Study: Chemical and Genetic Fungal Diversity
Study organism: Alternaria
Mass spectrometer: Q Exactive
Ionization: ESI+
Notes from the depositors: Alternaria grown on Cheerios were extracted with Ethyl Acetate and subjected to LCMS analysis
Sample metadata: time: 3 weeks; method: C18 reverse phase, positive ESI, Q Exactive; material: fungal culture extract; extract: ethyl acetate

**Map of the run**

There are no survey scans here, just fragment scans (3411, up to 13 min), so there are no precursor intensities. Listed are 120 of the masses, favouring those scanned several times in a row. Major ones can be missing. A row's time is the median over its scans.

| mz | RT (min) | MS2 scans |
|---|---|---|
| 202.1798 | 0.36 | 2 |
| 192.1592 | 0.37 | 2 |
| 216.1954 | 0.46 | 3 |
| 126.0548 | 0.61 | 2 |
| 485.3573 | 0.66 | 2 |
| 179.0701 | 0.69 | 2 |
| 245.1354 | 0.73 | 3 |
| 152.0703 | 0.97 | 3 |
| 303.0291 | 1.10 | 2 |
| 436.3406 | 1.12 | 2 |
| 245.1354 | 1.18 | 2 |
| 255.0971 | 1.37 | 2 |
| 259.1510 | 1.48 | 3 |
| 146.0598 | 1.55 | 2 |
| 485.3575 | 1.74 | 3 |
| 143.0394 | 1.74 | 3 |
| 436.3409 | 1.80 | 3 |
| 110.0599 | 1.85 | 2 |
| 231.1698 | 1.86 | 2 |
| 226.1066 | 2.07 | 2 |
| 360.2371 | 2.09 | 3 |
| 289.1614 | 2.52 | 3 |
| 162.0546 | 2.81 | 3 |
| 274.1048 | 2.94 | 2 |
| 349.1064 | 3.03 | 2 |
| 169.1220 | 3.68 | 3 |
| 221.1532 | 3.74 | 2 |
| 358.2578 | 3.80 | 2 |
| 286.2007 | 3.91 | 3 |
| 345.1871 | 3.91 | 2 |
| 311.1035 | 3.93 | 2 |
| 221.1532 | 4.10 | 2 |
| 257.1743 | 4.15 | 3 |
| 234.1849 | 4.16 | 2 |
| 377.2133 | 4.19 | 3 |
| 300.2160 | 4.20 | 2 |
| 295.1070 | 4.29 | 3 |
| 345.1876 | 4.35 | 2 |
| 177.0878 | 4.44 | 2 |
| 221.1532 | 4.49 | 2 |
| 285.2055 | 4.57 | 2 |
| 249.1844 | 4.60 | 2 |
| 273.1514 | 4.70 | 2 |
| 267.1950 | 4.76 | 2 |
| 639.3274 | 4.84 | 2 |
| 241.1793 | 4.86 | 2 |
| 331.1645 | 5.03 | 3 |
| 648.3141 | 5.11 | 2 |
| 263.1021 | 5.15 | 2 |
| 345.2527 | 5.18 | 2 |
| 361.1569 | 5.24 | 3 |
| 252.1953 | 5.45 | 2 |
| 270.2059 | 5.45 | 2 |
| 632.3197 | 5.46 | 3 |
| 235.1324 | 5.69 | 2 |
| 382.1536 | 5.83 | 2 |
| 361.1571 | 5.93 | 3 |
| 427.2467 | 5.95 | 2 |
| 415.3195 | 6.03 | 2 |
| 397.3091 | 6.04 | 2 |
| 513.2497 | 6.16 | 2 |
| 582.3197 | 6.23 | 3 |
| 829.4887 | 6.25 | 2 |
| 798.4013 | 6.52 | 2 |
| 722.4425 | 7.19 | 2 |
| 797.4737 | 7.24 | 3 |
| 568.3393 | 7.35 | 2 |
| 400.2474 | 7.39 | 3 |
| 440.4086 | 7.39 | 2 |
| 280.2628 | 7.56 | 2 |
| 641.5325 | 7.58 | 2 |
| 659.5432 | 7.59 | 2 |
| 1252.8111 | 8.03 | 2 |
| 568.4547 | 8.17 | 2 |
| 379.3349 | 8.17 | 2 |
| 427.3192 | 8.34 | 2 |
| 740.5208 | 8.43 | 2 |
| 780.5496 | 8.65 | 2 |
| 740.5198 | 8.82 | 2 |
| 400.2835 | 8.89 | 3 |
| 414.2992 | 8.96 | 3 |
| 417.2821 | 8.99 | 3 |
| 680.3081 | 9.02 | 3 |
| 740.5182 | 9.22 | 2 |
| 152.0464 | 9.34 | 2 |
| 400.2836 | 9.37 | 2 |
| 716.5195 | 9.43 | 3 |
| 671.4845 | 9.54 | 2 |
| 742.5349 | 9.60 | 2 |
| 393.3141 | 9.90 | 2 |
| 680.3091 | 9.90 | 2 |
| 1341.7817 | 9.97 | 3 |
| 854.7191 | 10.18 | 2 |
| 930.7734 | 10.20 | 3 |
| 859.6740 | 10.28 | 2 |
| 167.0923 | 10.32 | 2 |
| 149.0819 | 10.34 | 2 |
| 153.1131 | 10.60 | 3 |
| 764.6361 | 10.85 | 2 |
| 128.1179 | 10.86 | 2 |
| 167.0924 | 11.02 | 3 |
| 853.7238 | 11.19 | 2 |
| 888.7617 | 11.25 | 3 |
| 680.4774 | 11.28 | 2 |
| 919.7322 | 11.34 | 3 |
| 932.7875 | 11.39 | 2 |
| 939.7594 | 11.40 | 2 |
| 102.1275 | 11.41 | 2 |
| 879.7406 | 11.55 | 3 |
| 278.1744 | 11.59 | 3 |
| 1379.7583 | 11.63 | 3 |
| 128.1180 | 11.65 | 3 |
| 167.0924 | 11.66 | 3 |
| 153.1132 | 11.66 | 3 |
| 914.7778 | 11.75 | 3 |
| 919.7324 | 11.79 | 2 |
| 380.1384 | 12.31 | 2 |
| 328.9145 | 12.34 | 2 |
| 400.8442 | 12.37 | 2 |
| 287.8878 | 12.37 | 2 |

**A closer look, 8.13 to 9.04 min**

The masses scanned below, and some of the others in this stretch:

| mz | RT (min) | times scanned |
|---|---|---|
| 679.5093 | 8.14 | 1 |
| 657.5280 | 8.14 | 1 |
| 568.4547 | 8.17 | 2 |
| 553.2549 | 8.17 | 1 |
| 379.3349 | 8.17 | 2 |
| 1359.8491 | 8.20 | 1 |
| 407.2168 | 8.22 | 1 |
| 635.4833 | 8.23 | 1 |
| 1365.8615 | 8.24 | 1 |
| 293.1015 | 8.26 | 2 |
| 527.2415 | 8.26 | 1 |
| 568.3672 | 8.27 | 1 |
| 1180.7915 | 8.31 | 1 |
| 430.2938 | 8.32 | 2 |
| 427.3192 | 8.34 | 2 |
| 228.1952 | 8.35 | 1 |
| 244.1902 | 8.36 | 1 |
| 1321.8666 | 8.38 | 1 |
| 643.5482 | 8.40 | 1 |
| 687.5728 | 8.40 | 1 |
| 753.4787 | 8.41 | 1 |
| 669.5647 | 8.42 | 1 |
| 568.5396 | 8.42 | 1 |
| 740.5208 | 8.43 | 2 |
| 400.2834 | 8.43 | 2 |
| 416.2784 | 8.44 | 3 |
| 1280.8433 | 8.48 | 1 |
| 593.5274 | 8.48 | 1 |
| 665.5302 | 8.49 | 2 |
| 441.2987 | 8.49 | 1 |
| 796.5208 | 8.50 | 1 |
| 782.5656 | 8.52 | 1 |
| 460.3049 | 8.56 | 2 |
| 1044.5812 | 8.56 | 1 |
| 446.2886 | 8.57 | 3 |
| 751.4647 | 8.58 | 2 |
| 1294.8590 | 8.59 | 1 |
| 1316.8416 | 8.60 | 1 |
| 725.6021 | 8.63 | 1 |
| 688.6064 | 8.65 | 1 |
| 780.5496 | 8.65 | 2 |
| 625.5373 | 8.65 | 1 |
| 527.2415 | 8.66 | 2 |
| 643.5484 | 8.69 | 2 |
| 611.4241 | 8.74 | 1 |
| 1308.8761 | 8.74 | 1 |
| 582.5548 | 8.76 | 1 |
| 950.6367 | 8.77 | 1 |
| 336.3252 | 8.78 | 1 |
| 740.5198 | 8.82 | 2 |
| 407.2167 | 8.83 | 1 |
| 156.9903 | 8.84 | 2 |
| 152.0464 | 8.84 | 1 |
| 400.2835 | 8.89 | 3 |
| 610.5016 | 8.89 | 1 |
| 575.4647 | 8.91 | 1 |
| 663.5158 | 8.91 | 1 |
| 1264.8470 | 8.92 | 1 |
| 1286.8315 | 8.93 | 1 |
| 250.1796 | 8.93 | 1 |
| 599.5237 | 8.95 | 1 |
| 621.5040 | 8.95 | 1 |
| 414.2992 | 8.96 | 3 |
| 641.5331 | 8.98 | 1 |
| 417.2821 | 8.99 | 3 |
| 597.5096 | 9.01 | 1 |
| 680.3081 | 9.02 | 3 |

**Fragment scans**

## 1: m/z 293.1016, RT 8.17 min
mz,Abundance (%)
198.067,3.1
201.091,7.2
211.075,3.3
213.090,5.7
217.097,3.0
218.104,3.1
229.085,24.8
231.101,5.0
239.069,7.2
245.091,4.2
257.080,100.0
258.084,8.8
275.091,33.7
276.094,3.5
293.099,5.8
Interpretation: [M+H]+ of C15H16O6. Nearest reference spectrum Altenuene, COc1cc(O)c2c(c1)C1=CC(O)C(O)CC1(C)OC2=O; the fit is partial, so an isomer is as likely.
Peak assignments:
- 201.091 C13H13O2+ (loss of C2H4O4)
- 211.075 C14H11O2+
- 213.090 C14H13O2+ (loss of CH4O4)
- 229.085 C14H13O3+ (loss of CH2O2 + H2O)
- 231.101 C14H15O3+ (loss of CH2O3)
- 239.069 C15H11O3+ (loss of 3 H2O)
- 257.080 C15H13O4+ (loss of 2 H2O)
- 275.091 C15H15O5+ (loss of H2O)
- 293.099 C15H17O6+ precursor

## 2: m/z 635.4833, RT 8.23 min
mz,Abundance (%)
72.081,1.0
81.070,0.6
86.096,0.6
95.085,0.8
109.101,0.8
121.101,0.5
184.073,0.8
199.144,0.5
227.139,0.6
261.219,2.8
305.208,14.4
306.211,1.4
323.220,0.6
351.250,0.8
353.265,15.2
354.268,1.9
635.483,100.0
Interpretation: By mass alone: 109.101 C8H13+, 72.081 C4H10N+.

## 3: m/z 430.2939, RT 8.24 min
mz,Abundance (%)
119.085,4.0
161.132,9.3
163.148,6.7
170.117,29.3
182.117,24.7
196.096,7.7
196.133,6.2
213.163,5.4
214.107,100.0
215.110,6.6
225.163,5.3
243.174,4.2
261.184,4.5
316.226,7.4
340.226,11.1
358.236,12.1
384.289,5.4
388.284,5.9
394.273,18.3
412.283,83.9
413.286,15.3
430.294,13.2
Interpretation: C26H39NO4, [M+H]+, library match (level 2). SMILES CCC(C)c1c(O)c(C(=O)C2C3C(C)CC(C)CC3C=CC2C2(C)OC2C)c(O)n1C.
Peak assignments:
- 119.085 C9H11+
- 161.132 C12H17+
- 163.148 C12H19+
- 170.117 C9H16NO2+ (piece *c1c(O)c(C(C)CC)n(C)c1O)
- 182.117 C10H16NO2+
- 196.096 C10H14NO3+ (piece *C(=O)c1c(O)c(C(C)CC)n(C)c1O)
- 196.133 C11H18NO2+
- 213.163 C16H21+
- 214.107 C10H16NO4+
- 225.163 C17H21+
- 243.174 C17H23O+ (loss of C9H17NO3)
- 261.184 C17H25O2+ (piece *C(=O)C1C2C(C)CC(C)CC2C=CC1C1(C)OC1C)
- 316.226 C20H30NO2+ (loss of C6H10O2)
- 340.226 C22H30NO2+ (loss of C4H10O2)
- 358.236 C22H32NO3+ (piece *C1C=CC2CC(C)CC(C)C2C1C(=O)c1c(O)c(C(C)CC)n(C)c1O)
- 384.289 C25H38NO2+ (loss of CH2O2)
- 388.284 C24H38NO3+ (loss of C2H2O)
- 394.273 C26H36NO2+ (loss of 2 H2O)
- 412.283 C26H38NO3+ (loss of H2O)
- 430.294 C26H40NO4+ precursor

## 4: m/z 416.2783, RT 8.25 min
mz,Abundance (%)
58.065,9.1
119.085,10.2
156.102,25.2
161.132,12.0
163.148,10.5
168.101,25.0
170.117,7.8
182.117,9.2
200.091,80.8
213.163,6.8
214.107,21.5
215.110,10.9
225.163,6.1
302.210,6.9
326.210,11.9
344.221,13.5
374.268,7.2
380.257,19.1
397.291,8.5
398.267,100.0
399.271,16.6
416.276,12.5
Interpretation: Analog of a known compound (CCC(C)c1c(O)c(C(=O)C2C3C(C)CC(C)CC3C=CC2C2(C)OC2C)c(O)n1C); mass difference -14.0157, -CH2. 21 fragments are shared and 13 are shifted. Likely C25H37NO4, observed as [M+H]+. Likely change: one CH2 fewer (demethylated form or lower homolog). The scaffold is a hypothesis.
Peak assignments:
- 119.085 C9H11+
- 156.102 C8H14NO2+
- 161.132 C12H17+
- 163.148 C12H19+
- 168.101 C9H14NO2+
- 170.117 C9H16NO2+
- 182.117 C10H16NO2+
- 200.091 C9H14NO4+
- 213.163 C16H21+
- 214.107 C10H16NO4+
- 225.163 C17H21+ (loss of C8H17NO4)
- 302.210 C19H28NO2+ (loss of C6H10O2)
- 326.210 C21H28NO2+ (loss of C4H10O2)
- 344.221 C21H30NO3+ (loss of C4H8O)
- 374.268 C23H36NO3+ (loss of C2H2O)
- 380.257 C25H34NO2+ (loss of 2 H2O)
- 398.267 C25H36NO3+ (loss of H2O)
- 416.276 C25H38NO4+ precursor

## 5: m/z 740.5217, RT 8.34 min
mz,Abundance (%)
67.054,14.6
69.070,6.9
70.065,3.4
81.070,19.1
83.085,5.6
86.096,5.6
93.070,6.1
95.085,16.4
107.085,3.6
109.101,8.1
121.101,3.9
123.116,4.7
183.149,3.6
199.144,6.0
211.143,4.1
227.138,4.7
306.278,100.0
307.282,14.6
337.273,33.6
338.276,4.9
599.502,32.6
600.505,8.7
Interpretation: Level 3: PE 36:4 | C41H74NO8P | [M+H]+. Sum composition; the individual chains are not resolved.
Peak assignments:
- 67.054 C5H7+
- 69.070 C5H9+
- 81.070 C6H9+
- 83.085 C6H11+
- 93.070 C7H9+
- 95.085 C7H11+
- 109.101 C8H13+
- 123.116 C9H15+
- 306.278 C20H36NO+
- 337.273 C21H37O3+
- 599.502 C39H67O4+ (loss of C2H8NO4P)

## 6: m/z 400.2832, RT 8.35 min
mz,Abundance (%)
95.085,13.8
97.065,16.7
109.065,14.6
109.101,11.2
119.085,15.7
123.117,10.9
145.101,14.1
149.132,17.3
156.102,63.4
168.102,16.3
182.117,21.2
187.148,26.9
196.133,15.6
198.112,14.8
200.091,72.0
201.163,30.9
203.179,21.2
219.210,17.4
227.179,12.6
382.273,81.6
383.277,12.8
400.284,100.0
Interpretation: Ion C25H38NO3+, likely [M+H]+ of C25H37NO3; structure open.
Peak assignments:
- 95.085 C7H11+
- 97.065 C6H9O+
- 109.065 C7H9O+
- 109.101 C8H13+
- 119.085 C9H11+
- 123.117 C9H15+
- 145.101 C11H13+
- 149.132 C11H17+
- 156.102 C8H14NO2+
- 168.102 C9H14NO2+
- 182.117 C10H16NO2+
- 187.148 C14H19+
- 196.133 C11H18NO2+
- 198.112 C10H16NO3+
- 201.163 C15H21+ (loss of C10H17NO3)
- 203.179 C15H23+ (loss of C10H15NO3)
- 219.210 C16H27+ (loss of C9H11NO3)
- 227.179 C17H23+ (loss of C8H15NO3)
- 382.273 C25H36NO2+ (loss of H2O)
- 400.284 C25H38NO3+ precursor
Chance of each structure for C25H37NO3 [M+H]+:
- CC=C(C)C1C(C)=CC2CCCC(C)C2C1C(=O)C1=C(O)C(C(C)C)N(C)C1=O 42%
- CC=C(C)C1C(C)=CC2CCCC(C)C2C1C(O)=C1C(=O)NC(C(C)CC)C1=O (in silico) 4%
- not listed 54%

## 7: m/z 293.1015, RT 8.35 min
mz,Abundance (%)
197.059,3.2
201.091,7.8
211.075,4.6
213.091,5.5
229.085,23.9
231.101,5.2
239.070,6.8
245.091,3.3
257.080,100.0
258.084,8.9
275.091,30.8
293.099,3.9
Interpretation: [M+H]+ of C15H16O6: Altenuene, COc1cc(O)c2c(c1)C1=CC(O)C(O)CC1(C)OC2=O.
Peak assignments:
- 201.091 C13H13O2+ (loss of C2H4O4)
- 211.075 C14H11O2+
- 213.091 C14H13O2+ (loss of CH4O4)
- 229.085 C14H13O3+ (loss of CH2O2 + H2O)
- 231.101 C14H15O3+ (loss of CH2O3)
- 239.070 C15H11O3+ (loss of 3 H2O)
- 257.080 C15H13O4+ (loss of 2 H2O)
- 275.091 C15H15O5+ (loss of H2O)
- 293.099 C15H17O6+ precursor
Chance of each structure for C15H16O6 [M+H]+:
- Altenuene, COc1cc(O)c2c(c1)C1=CC(O)C(O)CC1(C)OC2=O 92%
- not listed 8%

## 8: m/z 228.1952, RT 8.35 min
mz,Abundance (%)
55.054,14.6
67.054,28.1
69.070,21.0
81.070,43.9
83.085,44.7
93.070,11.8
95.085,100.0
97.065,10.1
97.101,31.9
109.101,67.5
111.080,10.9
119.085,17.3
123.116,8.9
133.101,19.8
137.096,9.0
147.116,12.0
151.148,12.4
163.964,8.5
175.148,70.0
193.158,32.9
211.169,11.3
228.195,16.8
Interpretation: The ion is C13H26NO2+. Class: Fatty Acyls.
Peak assignments:
- 55.054 C4H7+ (loss of C9H19NO2)
- 67.054 C5H7+ (loss of C8H19NO2)
- 69.070 C5H9+ (loss of C8H17NO2)
- 81.070 C6H9+ (loss of C7H17NO2)
- 83.085 C6H11+ (loss of C7H15NO2)
- 93.070 C7H9+
- 95.085 C7H11+ (loss of C6H15NO2)
- 97.065 C6H9O+ (loss of C7H17NO)
- 97.101 C7H13+ (loss of C6H13NO2)
- 109.101 C8H13+ (loss of C5H13NO2)
- 111.080 C7H11O+ (loss of C6H15NO)
- 119.085 C9H11+
- 123.116 C9H15+ (loss of C4H11NO2)
- 133.101 C10H13+
- 147.116 C11H15+
- 151.148 C11H19+ (loss of C2H7NO2)
- 175.148 C13H19+ (loss of 2 H2O + NH3)
- 193.158 C13H21O+ (loss of H2O + NH3)
- 211.169 C13H23O2+ (loss of NH3)
- 228.195 C13H26NO2+ precursor

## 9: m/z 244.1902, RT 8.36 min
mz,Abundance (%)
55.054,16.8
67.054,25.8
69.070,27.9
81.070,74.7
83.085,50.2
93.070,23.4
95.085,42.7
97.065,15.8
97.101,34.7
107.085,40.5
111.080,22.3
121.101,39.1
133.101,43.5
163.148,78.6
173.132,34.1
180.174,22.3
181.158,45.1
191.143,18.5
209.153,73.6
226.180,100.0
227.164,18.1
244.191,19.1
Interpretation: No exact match. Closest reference: Brassylic acid, O=C(O)CCCCCCCCCCCC(=O)O ([M+H]+ 245.1747), shifted by -0.9840 (+HN -O). (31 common, 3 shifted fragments) That gives C13H25NO3 ([M+H]+). Reads as O replaced by NH (such as acid to amide). The scaffold is a hypothesis.
Peak assignments:
- 55.054 C4H7+ (loss of C9H19NO3)
- 67.054 C5H7+ (loss of C8H19NO3)
- 69.070 C5H9+ (loss of C8H17NO3)
- 81.070 C6H9+ (loss of C7H17NO3)
- 83.085 C6H11+ (loss of C7H15NO3)
- 93.070 C7H9+
- 95.085 C7H11+ (loss of C6H15NO3)
- 97.065 C6H9O+ (loss of C7H17NO2)
- 97.101 C7H13+ (loss of C6H13NO3)
- 107.085 C8H11+
- 111.080 C7H11O+ (loss of C6H15NO2)
- 121.101 C9H13+
- 163.148 C12H19+
- 173.132 C13H17+
- 180.174 C12H22N+ (loss of CH2O2 + H2O)
- 181.158 C12H21O+ (loss of CH5NO2)
- 191.143 C13H19O+ (loss of 2 H2O + NH3)
- 209.153 C13H21O2+ (loss of H2O + NH3)
- 226.180 C13H24NO2+ (loss of H2O)
- 227.164 C13H23O3+ (loss of NH3)
- 244.191 C13H26NO3+ precursor

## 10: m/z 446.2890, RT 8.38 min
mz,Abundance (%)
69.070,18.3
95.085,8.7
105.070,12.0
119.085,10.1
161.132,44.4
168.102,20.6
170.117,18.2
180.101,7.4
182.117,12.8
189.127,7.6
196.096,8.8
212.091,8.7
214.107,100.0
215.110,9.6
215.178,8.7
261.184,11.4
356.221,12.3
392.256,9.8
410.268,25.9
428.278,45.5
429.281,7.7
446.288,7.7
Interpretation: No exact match. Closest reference: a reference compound, CCC(C)c1c(O)c(C(=O)C2C3C(C)CC(C)CC3C=CC2C2(C)OC2C)c(O)n1C ([M+H]+ 430.2952), shifted by +15.9949 (+O). (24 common, 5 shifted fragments) That gives C26H39NO5 ([M+H]+). The link is tentative.
Peak assignments:
- 69.070 C5H9+
- 95.085 C7H11+
- 105.070 C8H9+
- 119.085 C9H11+
- 161.132 C12H17+
- 168.102 C9H14NO2+
- 170.117 C9H16NO2+
- 182.117 C10H16NO2+
- 189.127 C13H17O+
- 196.096 C10H14NO3+
- 212.091 C10H14NO4+
- 214.107 C10H16NO4+
- 215.178 C16H23+
- 261.184 C17H25O2+ (loss of C9H15NO3)
- 356.221 C22H30NO3+ (loss of C4H10O2)
- 410.268 C26H36NO3+ (loss of 2 H2O)
- 428.278 C26H38NO4+ (loss of H2O)
- 446.288 C26H40NO5+ precursor

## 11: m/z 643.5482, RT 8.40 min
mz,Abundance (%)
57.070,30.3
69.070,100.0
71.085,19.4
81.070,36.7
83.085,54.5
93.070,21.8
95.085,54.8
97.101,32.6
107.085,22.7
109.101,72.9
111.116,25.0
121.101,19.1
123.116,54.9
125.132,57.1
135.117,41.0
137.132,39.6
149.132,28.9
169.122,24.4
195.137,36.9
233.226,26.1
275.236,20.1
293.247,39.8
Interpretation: Ranked ion formulas (unconfirmed): C38H75O7+, score 0.82. If right, neutral C38H74O7, [M+H]+. If C38H75O7+: fragment formulas: 293.247 C19H33O2+, 275.236 C19H31O+, 233.226 C17H29+, 195.137 C12H19O2+, 169.122 C10H17O2+, 149.132 C11H17+, 137.132 C10H17+, 135.117 C10H15+, 125.132 C9H17+, 123.116 C9H15+, 121.101 C9H13+, 111.116 C8H15+, 109.101 C8H13+, 107.085 C8H11+, 97.101 C7H13+, 95.085 C7H11+, 93.070 C7H9+, 83.085 C6H11+, 81.070 C6H9+, 71.085 C5H11+, 69.070 C5H9+, 57.070 C4H9+.

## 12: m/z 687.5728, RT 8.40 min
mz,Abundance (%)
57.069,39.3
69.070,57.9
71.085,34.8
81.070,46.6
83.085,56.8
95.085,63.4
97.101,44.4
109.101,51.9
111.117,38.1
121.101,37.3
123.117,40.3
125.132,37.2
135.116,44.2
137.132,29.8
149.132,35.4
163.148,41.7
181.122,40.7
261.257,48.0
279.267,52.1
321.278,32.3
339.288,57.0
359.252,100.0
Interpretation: By mass alone: 163.148 C12H19+, 149.132 C11H17+, 137.132 C10H17+, 135.116 C10H15+, 125.132 C9H17+, 123.117 C9H15+, 121.101 C9H13+, 111.117 C8H15+, 109.101 C8H13+, 97.101 C7H13+, 95.085 C7H11+, 83.085 C6H11+, 81.070 C6H9+, 71.085 C5H11+, 69.070 C5H9+, 57.069 C4H9+.

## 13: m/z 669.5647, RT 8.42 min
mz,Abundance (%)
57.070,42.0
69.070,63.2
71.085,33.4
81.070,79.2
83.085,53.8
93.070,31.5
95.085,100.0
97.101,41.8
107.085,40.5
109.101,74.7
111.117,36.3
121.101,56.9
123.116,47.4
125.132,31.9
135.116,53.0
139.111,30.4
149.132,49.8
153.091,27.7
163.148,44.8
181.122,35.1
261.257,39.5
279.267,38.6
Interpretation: Tentative composition C40H77O7+.
Peak assignments:
- 57.070 C4H9+
- 69.070 C5H9+
- 71.085 C5H11+
- 81.070 C6H9+
- 83.085 C6H11+
- 93.070 C7H9+
- 95.085 C7H11+
- 97.101 C7H13+
- 107.085 C8H11+
- 109.101 C8H13+
- 111.117 C8H15+
- 121.101 C9H13+
- 123.116 C9H15+
- 125.132 C9H17+
- 135.116 C10H15+
- 139.111 C9H15O+
- 149.132 C11H17+
- 153.091 C9H13O2+
- 163.148 C12H19+
- 181.122 C11H17O2+
- 261.257 C19H33+
- 279.267 C19H35O+

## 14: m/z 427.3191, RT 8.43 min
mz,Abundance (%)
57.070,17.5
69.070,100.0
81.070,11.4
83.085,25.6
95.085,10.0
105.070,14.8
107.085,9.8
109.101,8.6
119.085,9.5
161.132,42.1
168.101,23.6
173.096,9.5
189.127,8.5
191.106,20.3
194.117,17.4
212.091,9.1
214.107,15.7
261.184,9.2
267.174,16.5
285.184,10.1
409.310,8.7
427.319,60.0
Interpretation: The ion is C28H43O3+.
Peak assignments:
- 57.070 C4H9+
- 69.070 C5H9+
- 81.070 C6H9+
- 83.085 C6H11+
- 95.085 C7H11+
- 105.070 C8H9+
- 107.085 C8H11+
- 109.101 C8H13+
- 119.085 C9H11+
- 161.132 C12H17+
- 173.096 C12H13O+
- 189.127 C13H17O+
- 191.106 C12H15O2+
- 261.184 C17H25O2+ (loss of C11H18O)
- 267.174 C19H23O+ (loss of C9H20O2)
- 285.184 C19H25O2+ (loss of C9H18O)
- 409.310 C28H41O2+ (loss of H2O)
- 427.319 C28H43O3+ precursor

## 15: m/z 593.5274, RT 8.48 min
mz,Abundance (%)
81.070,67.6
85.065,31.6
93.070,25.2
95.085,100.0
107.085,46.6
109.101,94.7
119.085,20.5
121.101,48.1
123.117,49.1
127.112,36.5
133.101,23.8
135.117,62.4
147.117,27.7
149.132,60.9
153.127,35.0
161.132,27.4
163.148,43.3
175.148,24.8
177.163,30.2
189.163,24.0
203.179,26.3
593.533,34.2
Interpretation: Tentative composition C41H69O2+.
Peak assignments:
- 81.070 C6H9+
- 85.065 C5H9O+
- 93.070 C7H9+
- 95.085 C7H11+
- 107.085 C8H11+
- 109.101 C8H13+
- 119.085 C9H11+
- 121.101 C9H13+
- 123.117 C9H15+
- 127.112 C8H15O+
- 133.101 C10H13+
- 135.117 C10H15+
- 147.117 C11H15+
- 149.132 C11H17+
- 153.127 C10H17O+
- 161.132 C12H17+
- 163.148 C12H19+
- 175.148 C13H19+
- 177.163 C13H21+
- 189.163 C14H21+
- 203.179 C15H23+
- 593.533 C41H69O2+ precursor

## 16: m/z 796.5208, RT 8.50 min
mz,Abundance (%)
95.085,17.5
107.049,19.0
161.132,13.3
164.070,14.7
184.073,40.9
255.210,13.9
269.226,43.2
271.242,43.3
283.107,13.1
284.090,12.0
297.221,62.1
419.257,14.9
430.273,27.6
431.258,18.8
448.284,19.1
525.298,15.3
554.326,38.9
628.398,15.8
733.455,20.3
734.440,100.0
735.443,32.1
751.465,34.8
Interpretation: Mass differences fit C2H7N to 751.465. By mass alone: 161.132 C12H17+, 107.049 C7H7O+, 95.085 C7H11+.

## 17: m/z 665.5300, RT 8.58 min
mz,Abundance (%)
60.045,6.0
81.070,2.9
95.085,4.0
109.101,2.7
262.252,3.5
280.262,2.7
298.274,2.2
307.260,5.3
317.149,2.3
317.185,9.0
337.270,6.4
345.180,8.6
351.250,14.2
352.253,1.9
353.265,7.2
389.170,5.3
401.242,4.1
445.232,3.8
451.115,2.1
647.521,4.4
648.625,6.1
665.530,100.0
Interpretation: The ion is C38H74NaO7+. A better scan would help confirm this.

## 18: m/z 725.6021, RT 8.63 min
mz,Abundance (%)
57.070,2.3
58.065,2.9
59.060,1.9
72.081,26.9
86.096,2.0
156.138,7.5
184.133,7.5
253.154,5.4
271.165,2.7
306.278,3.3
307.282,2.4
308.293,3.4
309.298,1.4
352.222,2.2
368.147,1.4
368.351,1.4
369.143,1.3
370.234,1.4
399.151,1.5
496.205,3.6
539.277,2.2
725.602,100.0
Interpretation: By mass alone: 156.138 C9H18NO+, 86.096 C5H12N+, 72.081 C4H10N+, 59.060 C2H7N2+, 58.065 C3H8N+, 57.070 C4H9+.

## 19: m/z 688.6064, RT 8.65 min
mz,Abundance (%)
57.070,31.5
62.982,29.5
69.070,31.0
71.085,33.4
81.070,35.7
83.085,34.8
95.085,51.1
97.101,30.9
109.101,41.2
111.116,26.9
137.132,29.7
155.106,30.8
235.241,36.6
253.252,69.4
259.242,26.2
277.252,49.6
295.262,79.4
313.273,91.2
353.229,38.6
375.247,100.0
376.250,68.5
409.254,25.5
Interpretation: By mass alone: 155.106 C9H15O2+, 137.132 C10H17+, 111.116 C8H15+, 109.101 C8H13+, 97.101 C7H13+, 95.085 C7H11+, 83.085 C6H11+, 81.070 C6H9+, 71.085 C5H11+, 69.070 C5H9+, 57.070 C4H9+.

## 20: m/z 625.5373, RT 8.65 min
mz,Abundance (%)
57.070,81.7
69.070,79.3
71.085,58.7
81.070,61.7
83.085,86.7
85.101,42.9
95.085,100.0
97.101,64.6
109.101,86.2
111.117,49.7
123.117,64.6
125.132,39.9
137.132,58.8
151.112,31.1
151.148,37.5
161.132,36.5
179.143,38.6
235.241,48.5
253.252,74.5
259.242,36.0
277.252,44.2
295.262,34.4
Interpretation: Ranked ion formulas (unconfirmed): C38H73O6+, score 0.52. If right, neutral C38H72O6, [M+H]+. If C38H73O6+: fragment formulas: 295.262 C19H35O2+, 277.252 C19H33O+, 259.242 C19H31+, 253.252 C17H33O+, 235.241 C17H31+, 179.143 C12H19O+, 161.132 C12H17+, 151.148 C11H19+, 151.112 C10H15O+, 137.132 C10H17+, 125.132 C9H17+, 123.117 C9H15+, 111.117 C8H15+, 109.101 C8H13+, 97.101 C7H13+, 95.085 C7H11+, 85.101 C6H13+, 83.085 C6H11+, 81.070 C6H9+, 71.085 C5H11+, 69.070 C5H9+, 57.070 C4H9+.

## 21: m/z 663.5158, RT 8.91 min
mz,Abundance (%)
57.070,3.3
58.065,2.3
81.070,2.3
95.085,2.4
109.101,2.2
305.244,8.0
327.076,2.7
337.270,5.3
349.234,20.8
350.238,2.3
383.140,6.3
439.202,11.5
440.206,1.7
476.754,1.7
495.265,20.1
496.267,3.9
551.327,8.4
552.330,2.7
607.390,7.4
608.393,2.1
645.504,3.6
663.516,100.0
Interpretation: Mass differences fit H2O to 645.504. By mass alone: 109.101 C8H13+, 95.085 C7H11+, 81.070 C6H9+, 58.065 C3H8N+, 57.070 C4H9+.

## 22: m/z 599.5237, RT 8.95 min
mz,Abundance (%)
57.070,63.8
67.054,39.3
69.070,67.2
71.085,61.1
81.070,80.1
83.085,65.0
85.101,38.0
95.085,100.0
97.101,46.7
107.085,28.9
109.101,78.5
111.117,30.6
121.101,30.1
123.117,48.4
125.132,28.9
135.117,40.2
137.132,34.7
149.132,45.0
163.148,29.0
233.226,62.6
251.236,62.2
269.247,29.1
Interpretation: Ranked ion formulas (unconfirmed): C36H71O6+, score 0.88. If right, neutral C36H70O6, [M+H]+. If C36H71O6+: assigned ions: 269.247 C17H33O2+, 251.236 C17H31O+, 233.226 C17H29+, 163.148 C12H19+, 149.132 C11H17+, 137.132 C10H17+, 135.117 C10H15+, 125.132 C9H17+, 123.117 C9H15+, 121.101 C9H13+, 111.117 C8H15+, 109.101 C8H13+, 107.085 C8H11+, 97.101 C7H13+, 95.085 C7H11+, 85.101 C6H13+, 83.085 C6H11+, 81.070 C6H9+, 71.085 C5H11+, 69.070 C5H9+, 67.054 C5H7+, 57.070 C4H9+.

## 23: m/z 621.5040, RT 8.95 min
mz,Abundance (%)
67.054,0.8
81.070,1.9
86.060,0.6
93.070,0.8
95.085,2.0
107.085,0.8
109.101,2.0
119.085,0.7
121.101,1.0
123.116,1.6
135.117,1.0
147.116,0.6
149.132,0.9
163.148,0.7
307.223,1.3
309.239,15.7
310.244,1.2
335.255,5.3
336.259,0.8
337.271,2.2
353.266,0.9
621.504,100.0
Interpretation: By mass alone: 149.132 C11H17+, 135.117 C10H15+, 123.116 C9H15+, 121.101 C9H13+, 109.101 C8H13+, 107.085 C8H11+, 95.085 C7H11+, 93.070 C7H9+, 81.070 C6H9+, 67.054 C5H7+.

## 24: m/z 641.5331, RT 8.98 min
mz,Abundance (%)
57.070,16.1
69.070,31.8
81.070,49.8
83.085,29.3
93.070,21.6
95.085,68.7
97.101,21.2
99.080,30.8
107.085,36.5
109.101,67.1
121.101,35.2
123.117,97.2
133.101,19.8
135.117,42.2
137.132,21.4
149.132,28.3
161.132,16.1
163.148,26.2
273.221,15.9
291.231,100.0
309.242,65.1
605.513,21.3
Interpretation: Mass differences fit 2 H2O to 605.513. Ranked ion formulas (unconfirmed): C38H73O7+, score 0.88. If right, neutral C38H72O7, [M+H]+. If C38H73O7+: assigned product ions: 605.513 C38H69O5+, 309.242 C19H33O3+, 291.231 C19H31O2+, 273.221 C19H29O+, 163.148 C12H19+, 161.132 C12H17+, 149.132 C11H17+, 137.132 C10H17+, 135.117 C10H15+, 133.101 C10H13+, 123.117 C9H15+, 121.101 C9H13+, 109.101 C8H13+, 107.085 C8H11+, 99.080 C6H11O+, 97.101 C7H13+, 95.085 C7H11+, 93.070 C7H9+, 83.085 C6H11+, 81.070 C6H9+, 69.070 C5H9+, 57.070 C4H9+.

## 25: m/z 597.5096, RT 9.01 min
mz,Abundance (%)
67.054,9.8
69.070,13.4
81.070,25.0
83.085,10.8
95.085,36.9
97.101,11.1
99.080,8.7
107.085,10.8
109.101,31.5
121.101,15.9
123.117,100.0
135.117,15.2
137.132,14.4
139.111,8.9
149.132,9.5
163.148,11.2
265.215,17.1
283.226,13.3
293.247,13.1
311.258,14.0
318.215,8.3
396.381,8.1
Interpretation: By mass alone: 163.148 C12H19+, 149.132 C11H17+, 139.111 C9H15O+, 137.132 C10H17+, 135.117 C10H15+, 123.117 C9H15+, 121.101 C9H13+, 109.101 C8H13+, 107.085 C8H11+, 99.080 C6H11O+, 97.101 C7H13+, 95.085 C7H11+, 83.085 C6H11+, 81.070 C6H9+, 69.070 C5H9+, 67.054 C5H7+. Ranked ion formulas (unconfirmed): C35H70N2O3P+, score 0.09.

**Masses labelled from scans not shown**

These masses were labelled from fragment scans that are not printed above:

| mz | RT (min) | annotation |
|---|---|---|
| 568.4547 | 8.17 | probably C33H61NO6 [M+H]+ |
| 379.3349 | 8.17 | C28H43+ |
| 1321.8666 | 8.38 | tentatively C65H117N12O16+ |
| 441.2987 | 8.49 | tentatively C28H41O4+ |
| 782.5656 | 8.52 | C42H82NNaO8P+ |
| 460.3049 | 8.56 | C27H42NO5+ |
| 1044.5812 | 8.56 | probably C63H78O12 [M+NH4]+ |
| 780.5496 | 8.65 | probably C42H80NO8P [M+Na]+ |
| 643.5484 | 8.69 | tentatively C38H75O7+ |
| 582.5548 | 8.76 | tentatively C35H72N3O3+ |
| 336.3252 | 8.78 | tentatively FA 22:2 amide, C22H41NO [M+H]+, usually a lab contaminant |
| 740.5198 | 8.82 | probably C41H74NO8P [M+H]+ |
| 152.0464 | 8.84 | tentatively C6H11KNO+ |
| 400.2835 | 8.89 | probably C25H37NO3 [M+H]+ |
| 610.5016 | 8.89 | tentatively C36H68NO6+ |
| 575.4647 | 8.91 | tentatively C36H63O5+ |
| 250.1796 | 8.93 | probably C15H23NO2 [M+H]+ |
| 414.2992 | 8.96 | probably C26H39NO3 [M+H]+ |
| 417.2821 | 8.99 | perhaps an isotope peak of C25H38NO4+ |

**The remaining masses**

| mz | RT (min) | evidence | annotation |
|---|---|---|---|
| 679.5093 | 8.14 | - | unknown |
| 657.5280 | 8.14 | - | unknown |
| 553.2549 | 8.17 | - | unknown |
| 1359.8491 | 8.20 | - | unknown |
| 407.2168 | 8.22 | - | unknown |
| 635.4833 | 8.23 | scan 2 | unknown |
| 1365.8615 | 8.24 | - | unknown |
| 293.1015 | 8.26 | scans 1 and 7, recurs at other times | Altenuene, C15H16O6 [M+H]+ (perhaps background, or a peak's tail) |
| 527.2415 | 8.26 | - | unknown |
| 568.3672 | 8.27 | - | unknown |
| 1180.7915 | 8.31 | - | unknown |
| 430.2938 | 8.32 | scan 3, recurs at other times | putatively CCC(C)c1c(O)c(C(=O)C2C3C(C)CC(C)CC3C=CC2C2(C)OC2C)c(O)n1C, C26H39NO4 [M+H]+ (perhaps background, or a peak's tail) |
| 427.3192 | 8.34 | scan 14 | C28H43O3+ |
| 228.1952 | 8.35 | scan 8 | C13H26NO2+ |
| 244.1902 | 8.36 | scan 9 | probably C13H25NO3 [M+H]+ |
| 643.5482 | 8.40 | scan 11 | unknown |
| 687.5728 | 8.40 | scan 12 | unknown |
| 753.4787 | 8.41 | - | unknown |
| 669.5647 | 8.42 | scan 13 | tentatively C40H77O7+ |
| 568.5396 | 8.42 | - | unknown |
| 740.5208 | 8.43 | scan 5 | PE 36:4, C41H74NO8P [M+H]+ |
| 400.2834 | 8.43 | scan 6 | probably C25H37NO3 [M+H]+ |
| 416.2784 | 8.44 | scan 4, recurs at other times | probably C25H37NO4 [M+H]+ (perhaps background, or a peak's tail) |
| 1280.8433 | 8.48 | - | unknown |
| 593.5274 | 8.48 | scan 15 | tentatively C41H69O2+ |
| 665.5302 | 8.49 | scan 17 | probably C38H74NaO7+ |
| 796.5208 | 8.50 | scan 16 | unknown |
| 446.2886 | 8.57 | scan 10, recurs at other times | probably C26H39NO5 [M+H]+ (perhaps background, or a peak's tail) |
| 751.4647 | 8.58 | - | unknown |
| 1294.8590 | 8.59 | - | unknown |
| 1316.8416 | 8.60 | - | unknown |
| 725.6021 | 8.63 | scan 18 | unknown |
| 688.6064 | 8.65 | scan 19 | unknown |
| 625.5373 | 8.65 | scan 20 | unknown |
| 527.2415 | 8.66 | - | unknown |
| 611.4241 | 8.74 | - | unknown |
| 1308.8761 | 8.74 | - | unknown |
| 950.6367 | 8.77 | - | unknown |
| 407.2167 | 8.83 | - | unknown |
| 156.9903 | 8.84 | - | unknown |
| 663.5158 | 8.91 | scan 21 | unknown |
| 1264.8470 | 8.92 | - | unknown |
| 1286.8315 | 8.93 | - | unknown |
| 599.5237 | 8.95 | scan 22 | unknown |
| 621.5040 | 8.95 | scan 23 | unknown |
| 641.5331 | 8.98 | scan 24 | unknown |
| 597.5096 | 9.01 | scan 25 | unknown |
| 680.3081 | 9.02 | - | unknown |